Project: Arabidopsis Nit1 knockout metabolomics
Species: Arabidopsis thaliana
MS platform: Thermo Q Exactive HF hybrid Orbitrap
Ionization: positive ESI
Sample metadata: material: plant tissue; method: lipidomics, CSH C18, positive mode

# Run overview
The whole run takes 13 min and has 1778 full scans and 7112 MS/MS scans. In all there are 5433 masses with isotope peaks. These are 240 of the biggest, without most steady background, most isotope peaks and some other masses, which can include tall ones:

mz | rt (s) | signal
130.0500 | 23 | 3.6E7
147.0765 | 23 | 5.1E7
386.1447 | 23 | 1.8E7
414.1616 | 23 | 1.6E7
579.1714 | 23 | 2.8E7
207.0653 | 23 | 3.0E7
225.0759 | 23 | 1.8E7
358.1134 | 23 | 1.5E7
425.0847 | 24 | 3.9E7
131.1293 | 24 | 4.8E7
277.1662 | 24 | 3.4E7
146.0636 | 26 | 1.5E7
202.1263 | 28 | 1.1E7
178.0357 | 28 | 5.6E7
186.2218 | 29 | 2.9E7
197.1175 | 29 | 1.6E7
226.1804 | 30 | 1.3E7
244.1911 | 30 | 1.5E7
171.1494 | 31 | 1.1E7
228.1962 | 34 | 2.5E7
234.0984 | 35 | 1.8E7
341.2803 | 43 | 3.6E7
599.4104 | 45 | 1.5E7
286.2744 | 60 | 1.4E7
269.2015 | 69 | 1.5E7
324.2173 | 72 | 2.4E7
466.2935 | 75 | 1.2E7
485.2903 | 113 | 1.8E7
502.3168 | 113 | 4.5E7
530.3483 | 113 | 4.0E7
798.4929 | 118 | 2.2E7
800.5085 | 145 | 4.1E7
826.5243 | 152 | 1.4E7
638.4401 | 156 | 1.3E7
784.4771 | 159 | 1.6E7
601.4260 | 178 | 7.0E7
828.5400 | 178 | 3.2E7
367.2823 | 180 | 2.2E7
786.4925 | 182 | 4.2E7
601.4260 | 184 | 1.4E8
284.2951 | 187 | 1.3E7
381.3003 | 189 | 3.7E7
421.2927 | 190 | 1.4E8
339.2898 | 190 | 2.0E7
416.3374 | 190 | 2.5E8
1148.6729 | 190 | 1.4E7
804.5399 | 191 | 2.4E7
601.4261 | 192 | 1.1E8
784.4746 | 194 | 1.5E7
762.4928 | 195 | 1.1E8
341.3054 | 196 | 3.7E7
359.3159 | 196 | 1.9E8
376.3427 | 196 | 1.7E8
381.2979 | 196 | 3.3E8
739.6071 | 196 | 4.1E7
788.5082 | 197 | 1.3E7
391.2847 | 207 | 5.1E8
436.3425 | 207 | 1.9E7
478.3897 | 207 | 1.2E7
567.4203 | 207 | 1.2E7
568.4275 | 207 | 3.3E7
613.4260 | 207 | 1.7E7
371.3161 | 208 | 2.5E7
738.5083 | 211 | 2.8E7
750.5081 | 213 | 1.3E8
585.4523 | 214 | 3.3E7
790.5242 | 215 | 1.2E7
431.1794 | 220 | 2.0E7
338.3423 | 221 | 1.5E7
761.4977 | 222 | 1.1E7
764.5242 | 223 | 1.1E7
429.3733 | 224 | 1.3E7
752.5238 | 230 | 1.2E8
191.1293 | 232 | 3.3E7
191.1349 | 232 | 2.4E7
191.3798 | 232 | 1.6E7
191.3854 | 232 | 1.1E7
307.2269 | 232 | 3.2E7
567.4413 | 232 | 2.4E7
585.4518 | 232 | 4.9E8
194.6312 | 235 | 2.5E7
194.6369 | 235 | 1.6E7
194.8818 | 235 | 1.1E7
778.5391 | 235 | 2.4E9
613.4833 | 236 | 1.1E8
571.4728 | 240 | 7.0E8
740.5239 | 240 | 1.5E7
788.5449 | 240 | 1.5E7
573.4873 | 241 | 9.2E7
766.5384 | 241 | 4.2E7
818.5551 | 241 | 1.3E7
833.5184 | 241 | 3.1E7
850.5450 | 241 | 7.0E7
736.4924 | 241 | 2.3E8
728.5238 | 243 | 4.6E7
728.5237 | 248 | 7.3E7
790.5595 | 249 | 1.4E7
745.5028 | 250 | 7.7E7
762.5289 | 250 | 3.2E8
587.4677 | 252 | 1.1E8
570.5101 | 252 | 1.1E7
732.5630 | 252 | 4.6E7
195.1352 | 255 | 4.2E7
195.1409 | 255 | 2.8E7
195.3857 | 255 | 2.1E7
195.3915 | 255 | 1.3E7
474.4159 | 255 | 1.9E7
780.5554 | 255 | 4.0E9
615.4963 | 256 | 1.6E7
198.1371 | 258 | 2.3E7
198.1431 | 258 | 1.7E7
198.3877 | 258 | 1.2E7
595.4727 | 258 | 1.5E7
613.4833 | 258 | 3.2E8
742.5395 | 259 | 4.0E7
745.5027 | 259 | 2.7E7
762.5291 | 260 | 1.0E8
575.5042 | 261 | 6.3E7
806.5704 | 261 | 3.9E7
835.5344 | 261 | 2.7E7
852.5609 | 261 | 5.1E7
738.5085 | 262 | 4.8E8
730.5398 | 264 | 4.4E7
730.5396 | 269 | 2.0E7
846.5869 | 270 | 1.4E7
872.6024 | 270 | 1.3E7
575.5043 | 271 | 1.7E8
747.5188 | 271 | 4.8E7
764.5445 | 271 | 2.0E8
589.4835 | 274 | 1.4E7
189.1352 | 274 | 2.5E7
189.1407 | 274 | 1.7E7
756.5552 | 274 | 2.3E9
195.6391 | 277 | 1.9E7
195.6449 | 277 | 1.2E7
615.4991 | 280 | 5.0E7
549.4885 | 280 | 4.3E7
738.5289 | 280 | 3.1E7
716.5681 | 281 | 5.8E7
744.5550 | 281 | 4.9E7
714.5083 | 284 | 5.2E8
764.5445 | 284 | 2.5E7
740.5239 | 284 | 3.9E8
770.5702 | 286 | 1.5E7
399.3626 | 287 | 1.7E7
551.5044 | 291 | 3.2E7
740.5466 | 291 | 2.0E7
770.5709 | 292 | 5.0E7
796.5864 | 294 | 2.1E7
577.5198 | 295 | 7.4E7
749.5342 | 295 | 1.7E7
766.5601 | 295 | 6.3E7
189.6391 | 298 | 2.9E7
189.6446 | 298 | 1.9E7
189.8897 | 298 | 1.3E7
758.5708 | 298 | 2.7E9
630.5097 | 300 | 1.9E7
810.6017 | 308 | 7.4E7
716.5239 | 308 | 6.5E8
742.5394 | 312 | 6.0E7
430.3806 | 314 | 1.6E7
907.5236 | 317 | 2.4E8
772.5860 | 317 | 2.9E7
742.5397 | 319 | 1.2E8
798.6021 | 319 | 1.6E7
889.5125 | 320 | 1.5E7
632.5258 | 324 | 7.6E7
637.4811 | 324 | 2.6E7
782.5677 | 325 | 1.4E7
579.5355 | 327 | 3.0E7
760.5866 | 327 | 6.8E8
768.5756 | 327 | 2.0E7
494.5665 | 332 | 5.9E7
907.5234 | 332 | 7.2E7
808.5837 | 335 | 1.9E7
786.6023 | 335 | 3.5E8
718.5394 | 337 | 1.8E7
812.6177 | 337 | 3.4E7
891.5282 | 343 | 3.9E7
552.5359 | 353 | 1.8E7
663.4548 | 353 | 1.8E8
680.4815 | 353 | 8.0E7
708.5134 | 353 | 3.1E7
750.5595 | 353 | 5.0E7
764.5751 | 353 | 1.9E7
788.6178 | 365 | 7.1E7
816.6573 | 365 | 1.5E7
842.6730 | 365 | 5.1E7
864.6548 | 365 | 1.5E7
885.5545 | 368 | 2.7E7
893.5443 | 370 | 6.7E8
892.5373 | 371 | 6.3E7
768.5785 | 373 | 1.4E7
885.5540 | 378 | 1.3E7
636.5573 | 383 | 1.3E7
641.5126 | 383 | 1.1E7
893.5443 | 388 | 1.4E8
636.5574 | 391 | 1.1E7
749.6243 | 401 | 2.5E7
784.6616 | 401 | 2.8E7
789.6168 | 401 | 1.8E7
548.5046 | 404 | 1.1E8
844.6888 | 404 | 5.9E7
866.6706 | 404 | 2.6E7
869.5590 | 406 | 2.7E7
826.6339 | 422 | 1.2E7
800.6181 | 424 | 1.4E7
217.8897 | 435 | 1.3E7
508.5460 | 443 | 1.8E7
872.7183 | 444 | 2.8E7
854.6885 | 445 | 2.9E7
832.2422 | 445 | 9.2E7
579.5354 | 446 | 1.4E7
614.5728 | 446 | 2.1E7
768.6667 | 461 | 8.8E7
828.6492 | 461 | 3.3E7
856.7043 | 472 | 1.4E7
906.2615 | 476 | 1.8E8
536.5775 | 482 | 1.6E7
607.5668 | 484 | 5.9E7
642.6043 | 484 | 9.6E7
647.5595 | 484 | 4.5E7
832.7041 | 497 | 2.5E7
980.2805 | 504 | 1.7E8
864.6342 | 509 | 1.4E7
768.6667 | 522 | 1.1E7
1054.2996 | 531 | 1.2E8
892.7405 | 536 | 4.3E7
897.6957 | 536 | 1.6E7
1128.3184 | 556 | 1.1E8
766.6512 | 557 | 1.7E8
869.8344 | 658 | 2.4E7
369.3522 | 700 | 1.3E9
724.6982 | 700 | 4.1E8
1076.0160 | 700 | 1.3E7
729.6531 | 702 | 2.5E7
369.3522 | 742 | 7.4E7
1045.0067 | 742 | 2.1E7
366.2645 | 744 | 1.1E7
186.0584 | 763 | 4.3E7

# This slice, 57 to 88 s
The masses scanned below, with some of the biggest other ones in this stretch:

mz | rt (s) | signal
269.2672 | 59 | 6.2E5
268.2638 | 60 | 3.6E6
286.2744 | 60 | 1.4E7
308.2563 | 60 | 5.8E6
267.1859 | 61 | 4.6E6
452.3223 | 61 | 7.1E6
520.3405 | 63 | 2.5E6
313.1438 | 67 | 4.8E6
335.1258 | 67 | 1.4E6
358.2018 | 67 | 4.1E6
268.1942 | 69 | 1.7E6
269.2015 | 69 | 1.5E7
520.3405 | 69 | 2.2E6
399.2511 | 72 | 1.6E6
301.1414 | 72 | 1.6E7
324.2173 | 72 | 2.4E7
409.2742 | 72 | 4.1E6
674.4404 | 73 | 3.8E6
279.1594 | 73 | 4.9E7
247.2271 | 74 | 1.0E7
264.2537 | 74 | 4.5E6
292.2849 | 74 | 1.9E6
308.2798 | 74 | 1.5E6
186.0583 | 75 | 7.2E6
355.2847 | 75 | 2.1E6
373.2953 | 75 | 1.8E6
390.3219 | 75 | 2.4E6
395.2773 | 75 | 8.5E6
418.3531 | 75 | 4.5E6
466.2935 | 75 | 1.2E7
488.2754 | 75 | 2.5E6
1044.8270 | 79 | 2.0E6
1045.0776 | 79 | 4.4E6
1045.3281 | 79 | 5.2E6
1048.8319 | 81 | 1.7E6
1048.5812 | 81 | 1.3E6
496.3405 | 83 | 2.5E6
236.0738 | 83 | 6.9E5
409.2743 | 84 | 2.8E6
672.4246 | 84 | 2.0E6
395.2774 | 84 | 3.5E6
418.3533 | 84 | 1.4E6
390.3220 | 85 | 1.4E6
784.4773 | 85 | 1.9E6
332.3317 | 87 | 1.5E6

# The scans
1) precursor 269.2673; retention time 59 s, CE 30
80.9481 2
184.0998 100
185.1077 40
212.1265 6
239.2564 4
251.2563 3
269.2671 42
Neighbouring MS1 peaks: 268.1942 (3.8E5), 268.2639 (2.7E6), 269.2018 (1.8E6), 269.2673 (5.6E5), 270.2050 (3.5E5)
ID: Composition C17H34NO+; not identified further. The selected precursor is its M+1 isotope peak. The spectrum may be mixed.

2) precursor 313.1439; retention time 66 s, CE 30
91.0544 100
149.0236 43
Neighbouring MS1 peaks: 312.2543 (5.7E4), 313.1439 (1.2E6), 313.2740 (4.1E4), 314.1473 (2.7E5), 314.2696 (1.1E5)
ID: Benzyl butyl phthalate, CCCCOC(=O)c1ccccc1C(=O)OCc1ccccc1 or a close isomer (C19H20O4, [M+H]+). Class: Benzene and substituted derivatives.
Assigned peaks: 149.0236 = C8H5O3+ | 91.0544 = C7H7+

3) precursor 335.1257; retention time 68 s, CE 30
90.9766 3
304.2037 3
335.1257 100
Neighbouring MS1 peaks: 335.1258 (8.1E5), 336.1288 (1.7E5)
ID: Appears at about the same time as scan 2, and the two masses fit one molecule, C19H20O4, as [M+H]+ there and [M+Na]+ here. That would make the ion C19H20NaO4+.

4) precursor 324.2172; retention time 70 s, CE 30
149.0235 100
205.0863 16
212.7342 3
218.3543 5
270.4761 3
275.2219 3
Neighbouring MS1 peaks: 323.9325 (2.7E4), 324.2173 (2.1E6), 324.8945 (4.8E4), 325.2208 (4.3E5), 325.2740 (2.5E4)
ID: Ion formula probably C18H30NO4+.
Assigned peaks: 149.0235 = C8H5O3+
Structure candidates for C18H26O4 [M+NH4]+, most likely first: 10% Dipentyl phthalate, CCCCCOC(=O)c1ccccc1C(=O)OCCCCC | 90% none of these

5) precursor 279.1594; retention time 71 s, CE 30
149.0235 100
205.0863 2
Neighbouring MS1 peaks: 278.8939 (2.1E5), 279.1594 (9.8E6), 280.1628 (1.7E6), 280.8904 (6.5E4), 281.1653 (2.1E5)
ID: Tentatively Dibutyl phthalate, CCCCOC(=O)c1ccccc1C(=O)OCCCC or a related isomer (C16H22O4, [M+H]+). Class: Benzene and substituted derivatives.
Assigned peaks: 149.0235 = C8H5O3+
Structure candidates for C16H22O4 [M+H]+, most likely first: 47% Dibutyl phthalate, CCCCOC(=O)c1ccccc1C(=O)OCCCC | 4% Diisobutyl phthalate, CC(C)COC(=O)c1ccccc1C(=O)OCC(C)C | 4% Octyl hydrogen phthalate, CCCCCCCCOC(=O)c1ccccc1C(=O)O | 45% none of these

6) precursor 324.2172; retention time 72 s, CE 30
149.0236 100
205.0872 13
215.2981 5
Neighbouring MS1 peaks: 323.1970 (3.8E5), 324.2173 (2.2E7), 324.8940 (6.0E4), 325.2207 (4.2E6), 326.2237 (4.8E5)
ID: Likely formula C18H26O4 ([M+NH4]+, ion C18H30NO4+). Class: Benzene and substituted derivatives.
Assigned peaks: 149.0236 = C8H5O3+
Structure candidates for C18H26O4 [M+NH4]+, most likely first: 18% 1-O-butyl 2-O-hexyl benzene-1,2-dicarboxylate, CCCCCCOC(=O)c1ccccc1C(=O)OCCCC | 82% none of these

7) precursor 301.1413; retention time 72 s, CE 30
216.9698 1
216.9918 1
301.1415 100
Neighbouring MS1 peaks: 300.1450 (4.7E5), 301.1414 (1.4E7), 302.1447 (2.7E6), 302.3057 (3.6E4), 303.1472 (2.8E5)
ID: Composition C16H22NaO4+; not identified further. Another ion of the same compound would help confirm this.

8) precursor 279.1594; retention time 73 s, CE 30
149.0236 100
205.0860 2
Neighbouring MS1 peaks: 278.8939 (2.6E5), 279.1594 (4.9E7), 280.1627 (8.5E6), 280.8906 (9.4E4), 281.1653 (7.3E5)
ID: Tentatively Dibutyl phthalate, CCCCOC(=O)c1ccccc1C(=O)OCCCC or a related isomer (C16H22O4, [M+H]+). Class: Benzene and substituted derivatives.
Assigned peaks: 149.0236 = C8H5O3+
Structure candidates for C16H22O4 [M+H]+, most likely first: 47% Dibutyl phthalate, CCCCOC(=O)c1ccccc1C(=O)OCCCC | 6% Diisobutyl phthalate, CC(C)COC(=O)c1ccccc1C(=O)OCC(C)C | 5% Octyl hydrogen phthalate, CCCCCCCCOC(=O)c1ccccc1C(=O)O | 42% none of these

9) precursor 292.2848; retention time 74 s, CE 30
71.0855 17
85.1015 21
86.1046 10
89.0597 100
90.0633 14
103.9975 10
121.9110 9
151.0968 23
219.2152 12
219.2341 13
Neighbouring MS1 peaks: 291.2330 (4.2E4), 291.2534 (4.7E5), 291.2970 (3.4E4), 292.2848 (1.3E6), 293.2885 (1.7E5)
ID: Tentatively 2-(2-dodecoxyethoxy)ethanol, CCCCCCCCCCCCOCCOCCO or a related isomer (C16H34O3, [M+NH4]+). Class: Organooxygen compounds.
Assigned peaks: 85.1015 = C6H13+ | 71.0855 = C5H11+

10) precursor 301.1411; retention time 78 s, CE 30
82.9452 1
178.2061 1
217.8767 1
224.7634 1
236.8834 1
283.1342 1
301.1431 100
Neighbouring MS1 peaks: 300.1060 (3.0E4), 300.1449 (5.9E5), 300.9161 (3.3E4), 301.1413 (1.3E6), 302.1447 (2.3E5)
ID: Composition C16H22NaO4+; not identified further. Another ion of the same compound would help confirm this.

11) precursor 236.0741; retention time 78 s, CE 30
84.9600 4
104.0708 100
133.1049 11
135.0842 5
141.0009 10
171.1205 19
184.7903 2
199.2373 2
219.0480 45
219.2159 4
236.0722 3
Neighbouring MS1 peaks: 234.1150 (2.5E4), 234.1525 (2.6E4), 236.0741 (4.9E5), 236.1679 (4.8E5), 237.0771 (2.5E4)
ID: Ion formula probably C12H14NO2S+. Another ion of the same compound would help confirm this.
Assigned peaks: 236.0722 = C12H14NO2S+ precursor | 219.0480 = C12H11O2S+ | 141.0009 = C6H5O2S+

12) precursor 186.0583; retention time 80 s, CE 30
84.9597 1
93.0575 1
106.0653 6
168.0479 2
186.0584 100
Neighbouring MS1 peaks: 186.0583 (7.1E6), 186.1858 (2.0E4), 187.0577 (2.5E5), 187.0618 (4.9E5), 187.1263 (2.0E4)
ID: Ion formula probably C8H12NO2S+. This spectrum alone may not be enough to confirm it.
Assigned peaks: 186.0584 = C8H12NO2S+ precursor | 168.0479 = C8H10NOS+ | 106.0653 = C7H8N+ | 93.0575 = C6H7N+•

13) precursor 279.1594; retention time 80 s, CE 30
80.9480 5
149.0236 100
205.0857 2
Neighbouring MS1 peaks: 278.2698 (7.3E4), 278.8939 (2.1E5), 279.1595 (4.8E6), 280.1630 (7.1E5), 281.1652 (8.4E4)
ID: Tentatively Dibutyl phthalate, CCCCOC(=O)c1ccccc1C(=O)OCCCC or a related isomer (C16H22O4, [M+H]+). Class: Benzene and substituted derivatives.
Assigned peaks: 149.0236 = C8H5O3+
Structure candidates for C16H22O4 [M+H]+, most likely first: 41% Dibutyl phthalate, CCCCOC(=O)c1ccccc1C(=O)OCCCC | 4% Diisobutyl phthalate, CC(C)COC(=O)c1ccccc1C(=O)OCC(C)C | 4% Octyl hydrogen phthalate, CCCCCCCCOC(=O)c1ccccc1C(=O)O | 51% none of these

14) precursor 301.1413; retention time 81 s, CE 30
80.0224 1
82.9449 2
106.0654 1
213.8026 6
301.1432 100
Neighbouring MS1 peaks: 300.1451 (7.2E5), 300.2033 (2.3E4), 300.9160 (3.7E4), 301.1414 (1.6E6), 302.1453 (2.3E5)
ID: Composition C16H22NaO4+; not identified further. Another ion of the same compound would help confirm this.

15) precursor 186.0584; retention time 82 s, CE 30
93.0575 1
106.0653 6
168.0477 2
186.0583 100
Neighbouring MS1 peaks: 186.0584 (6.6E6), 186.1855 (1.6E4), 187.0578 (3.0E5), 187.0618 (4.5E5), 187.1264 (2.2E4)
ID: Ion formula probably C8H12NO2S+. This spectrum alone may not be enough to confirm it.
Assigned peaks: 186.0583 = C8H12NO2S+ precursor | 168.0477 = C8H10NOS+ | 106.0653 = C7H8N+ | 93.0575 = C6H7N+•

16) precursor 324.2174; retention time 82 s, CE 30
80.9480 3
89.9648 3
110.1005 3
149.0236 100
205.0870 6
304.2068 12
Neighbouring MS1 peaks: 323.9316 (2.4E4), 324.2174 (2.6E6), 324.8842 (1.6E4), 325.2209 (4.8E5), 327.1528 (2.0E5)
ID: Likely formula C18H26O4 ([M+NH4]+, ion C18H30NO4+). Class: Benzene and substituted derivatives.
Assigned peaks: 149.0236 = C8H5O3+
Structure candidates for C18H26O4 [M+NH4]+, most likely first: 12% 1-O-butyl 2-O-hexyl benzene-1,2-dicarboxylate, CCCCCCOC(=O)c1ccccc1C(=O)OCCCC | 88% none of these

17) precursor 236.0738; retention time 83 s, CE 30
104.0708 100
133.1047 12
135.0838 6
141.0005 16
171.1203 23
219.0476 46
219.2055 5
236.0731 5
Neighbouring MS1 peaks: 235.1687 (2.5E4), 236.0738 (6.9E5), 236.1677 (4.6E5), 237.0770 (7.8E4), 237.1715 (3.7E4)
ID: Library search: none. Candidate ion formulas, none certain: C6H15NNaO7+ 0.17. Mass differences fit NH3 to 219.0476. Low-mass fragments fit 104.0708 C4H10NO2+.

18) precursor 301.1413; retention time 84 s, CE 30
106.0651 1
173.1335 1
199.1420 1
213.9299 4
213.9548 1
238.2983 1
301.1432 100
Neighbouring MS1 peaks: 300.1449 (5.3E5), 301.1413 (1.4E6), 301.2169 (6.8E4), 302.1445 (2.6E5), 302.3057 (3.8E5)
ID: Composition C16H22NaO4+; not identified further. Another ion of the same compound would help confirm this.

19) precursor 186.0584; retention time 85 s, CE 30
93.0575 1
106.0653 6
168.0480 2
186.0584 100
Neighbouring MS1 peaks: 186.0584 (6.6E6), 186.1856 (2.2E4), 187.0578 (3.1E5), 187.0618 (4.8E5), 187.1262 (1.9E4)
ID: Ion formula probably C8H12NO2S+. This spectrum alone may not be enough to confirm it.
Assigned peaks: 186.0584 = C8H12NO2S+ precursor | 168.0480 = C8H10NOS+ | 106.0653 = C7H8N+ | 93.0575 = C6H7N+•

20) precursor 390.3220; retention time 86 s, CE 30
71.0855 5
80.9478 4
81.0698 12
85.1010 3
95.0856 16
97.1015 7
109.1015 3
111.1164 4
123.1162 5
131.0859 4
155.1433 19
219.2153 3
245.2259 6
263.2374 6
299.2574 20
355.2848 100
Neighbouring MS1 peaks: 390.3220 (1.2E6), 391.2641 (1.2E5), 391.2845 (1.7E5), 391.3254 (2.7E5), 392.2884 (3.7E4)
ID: Likely the lipid MG 18:1;O (C21H40O5, [M+NH4]+).
Assigned peaks: 355.2848 = C21H39O4+ | 263.2374 = C18H31O+ | 245.2259 = C18H29+ | 155.1433 = C10H19O+ | 123.1162 = C9H15+ | 111.1164 = C8H15+ | 97.1015 = C7H13+ | 95.0856 = C7H11+ | 81.0698 = C6H9+ | 71.0855 = C5H11+

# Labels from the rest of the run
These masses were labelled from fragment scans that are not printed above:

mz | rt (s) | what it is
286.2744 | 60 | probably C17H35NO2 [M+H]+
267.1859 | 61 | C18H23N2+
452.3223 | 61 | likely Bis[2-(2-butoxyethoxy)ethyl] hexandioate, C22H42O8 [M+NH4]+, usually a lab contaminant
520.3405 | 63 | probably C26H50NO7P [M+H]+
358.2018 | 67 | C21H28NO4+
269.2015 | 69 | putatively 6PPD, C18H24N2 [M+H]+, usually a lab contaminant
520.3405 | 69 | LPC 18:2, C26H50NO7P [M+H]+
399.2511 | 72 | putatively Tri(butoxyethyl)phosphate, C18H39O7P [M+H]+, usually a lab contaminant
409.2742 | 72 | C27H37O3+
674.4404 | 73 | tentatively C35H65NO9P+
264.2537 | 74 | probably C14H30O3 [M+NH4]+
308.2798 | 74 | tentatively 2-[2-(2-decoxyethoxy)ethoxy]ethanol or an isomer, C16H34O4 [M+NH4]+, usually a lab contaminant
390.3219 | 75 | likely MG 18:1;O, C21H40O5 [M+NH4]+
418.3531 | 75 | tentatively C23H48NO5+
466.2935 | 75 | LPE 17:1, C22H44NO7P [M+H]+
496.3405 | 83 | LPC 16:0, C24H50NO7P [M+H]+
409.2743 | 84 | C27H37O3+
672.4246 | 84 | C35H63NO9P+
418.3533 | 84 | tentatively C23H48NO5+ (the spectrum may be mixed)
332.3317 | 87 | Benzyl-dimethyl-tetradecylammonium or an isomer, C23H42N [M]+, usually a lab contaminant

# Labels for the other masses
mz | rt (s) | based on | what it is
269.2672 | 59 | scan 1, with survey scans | probably an isotope peak of 268.2638
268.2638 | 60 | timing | probably [M+H-H2O]+ of the molecule that gives 286.2744 (C17H35NO2)
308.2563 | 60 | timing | probably [M+Na]+ of the molecule that gives 286.2744 (C17H35NO2)
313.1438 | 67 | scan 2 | Benzyl butyl phthalate or an isomer, C19H20O4 [M+H]+, usually a lab contaminant
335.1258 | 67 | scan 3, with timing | probably [M+Na]+ of the molecule that gives 313.1438 (Benzyl butyl phthalate or an isomer), usually a lab contaminant
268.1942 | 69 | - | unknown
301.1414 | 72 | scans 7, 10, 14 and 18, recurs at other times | probably C16H22NaO4+ (perhaps background, or a peak's tail)
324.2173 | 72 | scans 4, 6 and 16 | probably C18H26O4 [M+NH4]+
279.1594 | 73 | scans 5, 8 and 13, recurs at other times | tentatively Dibutyl phthalate or an isomer, C16H22O4 [M+H]+, usually a lab contaminant (perhaps background, or a peak's tail)
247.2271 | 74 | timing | probably [M+H]+ of the molecule that gives 264.2537 (C14H30O3)
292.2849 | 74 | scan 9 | tentatively 2-(2-dodecoxyethoxy)ethanol or an isomer, C16H34O3 [M+NH4]+, usually a lab contaminant
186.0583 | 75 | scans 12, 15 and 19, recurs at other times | tentatively C8H12NO2S+ (perhaps background, or a peak's tail)
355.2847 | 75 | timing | probably [M+H-H2O]+ of the molecule that gives 390.3219 (likely MG 18:1;O)
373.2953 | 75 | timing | probably [M+H]+ of the molecule that gives 390.3219 (likely MG 18:1;O)
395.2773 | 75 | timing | probably [M+Na]+ of the molecule that gives 390.3219 (likely MG 18:1;O)
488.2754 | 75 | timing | probably [M+Na]+ of the molecule that gives 466.2935 (LPE 17:1)
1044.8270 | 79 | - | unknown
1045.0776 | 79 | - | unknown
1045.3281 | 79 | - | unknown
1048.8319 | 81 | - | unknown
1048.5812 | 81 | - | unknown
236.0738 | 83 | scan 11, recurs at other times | tentatively C12H14NO2S+ (perhaps background, or a peak's tail)
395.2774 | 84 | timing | probably [M+Na]+ of the molecule that gives 390.3220 (likely MG 18:1;O)
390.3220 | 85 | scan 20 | likely MG 18:1;O, C21H40O5 [M+NH4]+
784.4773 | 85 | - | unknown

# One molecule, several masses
- At 60 s, 3 masses probably come from one molecule, C17H35NO2: 286.2744 [M+H]+, 308.2563 [M+Na]+ and 268.2638 [M+H-H2O]+.
- At 67 s, 2 masses probably come from one molecule, Benzyl butyl phthalate or an isomer (C19H20O4), usually a lab contaminant: 313.1438 [M+H]+ and 335.1258 [M+Na]+.
- At 74 s, 2 masses probably come from one molecule, C14H30O3: 264.2537 [M+NH4]+ and 247.2271 [M+H]+.
- At 75 s, 2 masses probably come from one molecule, LPE 17:1 (C22H44NO7P): 466.2935 [M+H]+ and 488.2754 [M+Na]+.
- At 75 s, 4 masses probably come from one molecule, likely MG 18:1;O (C21H40O5): 390.3219 [M+NH4]+, 373.2953 [M+H]+, 395.2773 [M+Na]+ and 355.2847 [M+H-H2O]+.
- At 85 s, 2 masses probably come from one molecule, likely MG 18:1;O (C21H40O5): 390.3220 [M+NH4]+ and 395.2774 [M+Na]+.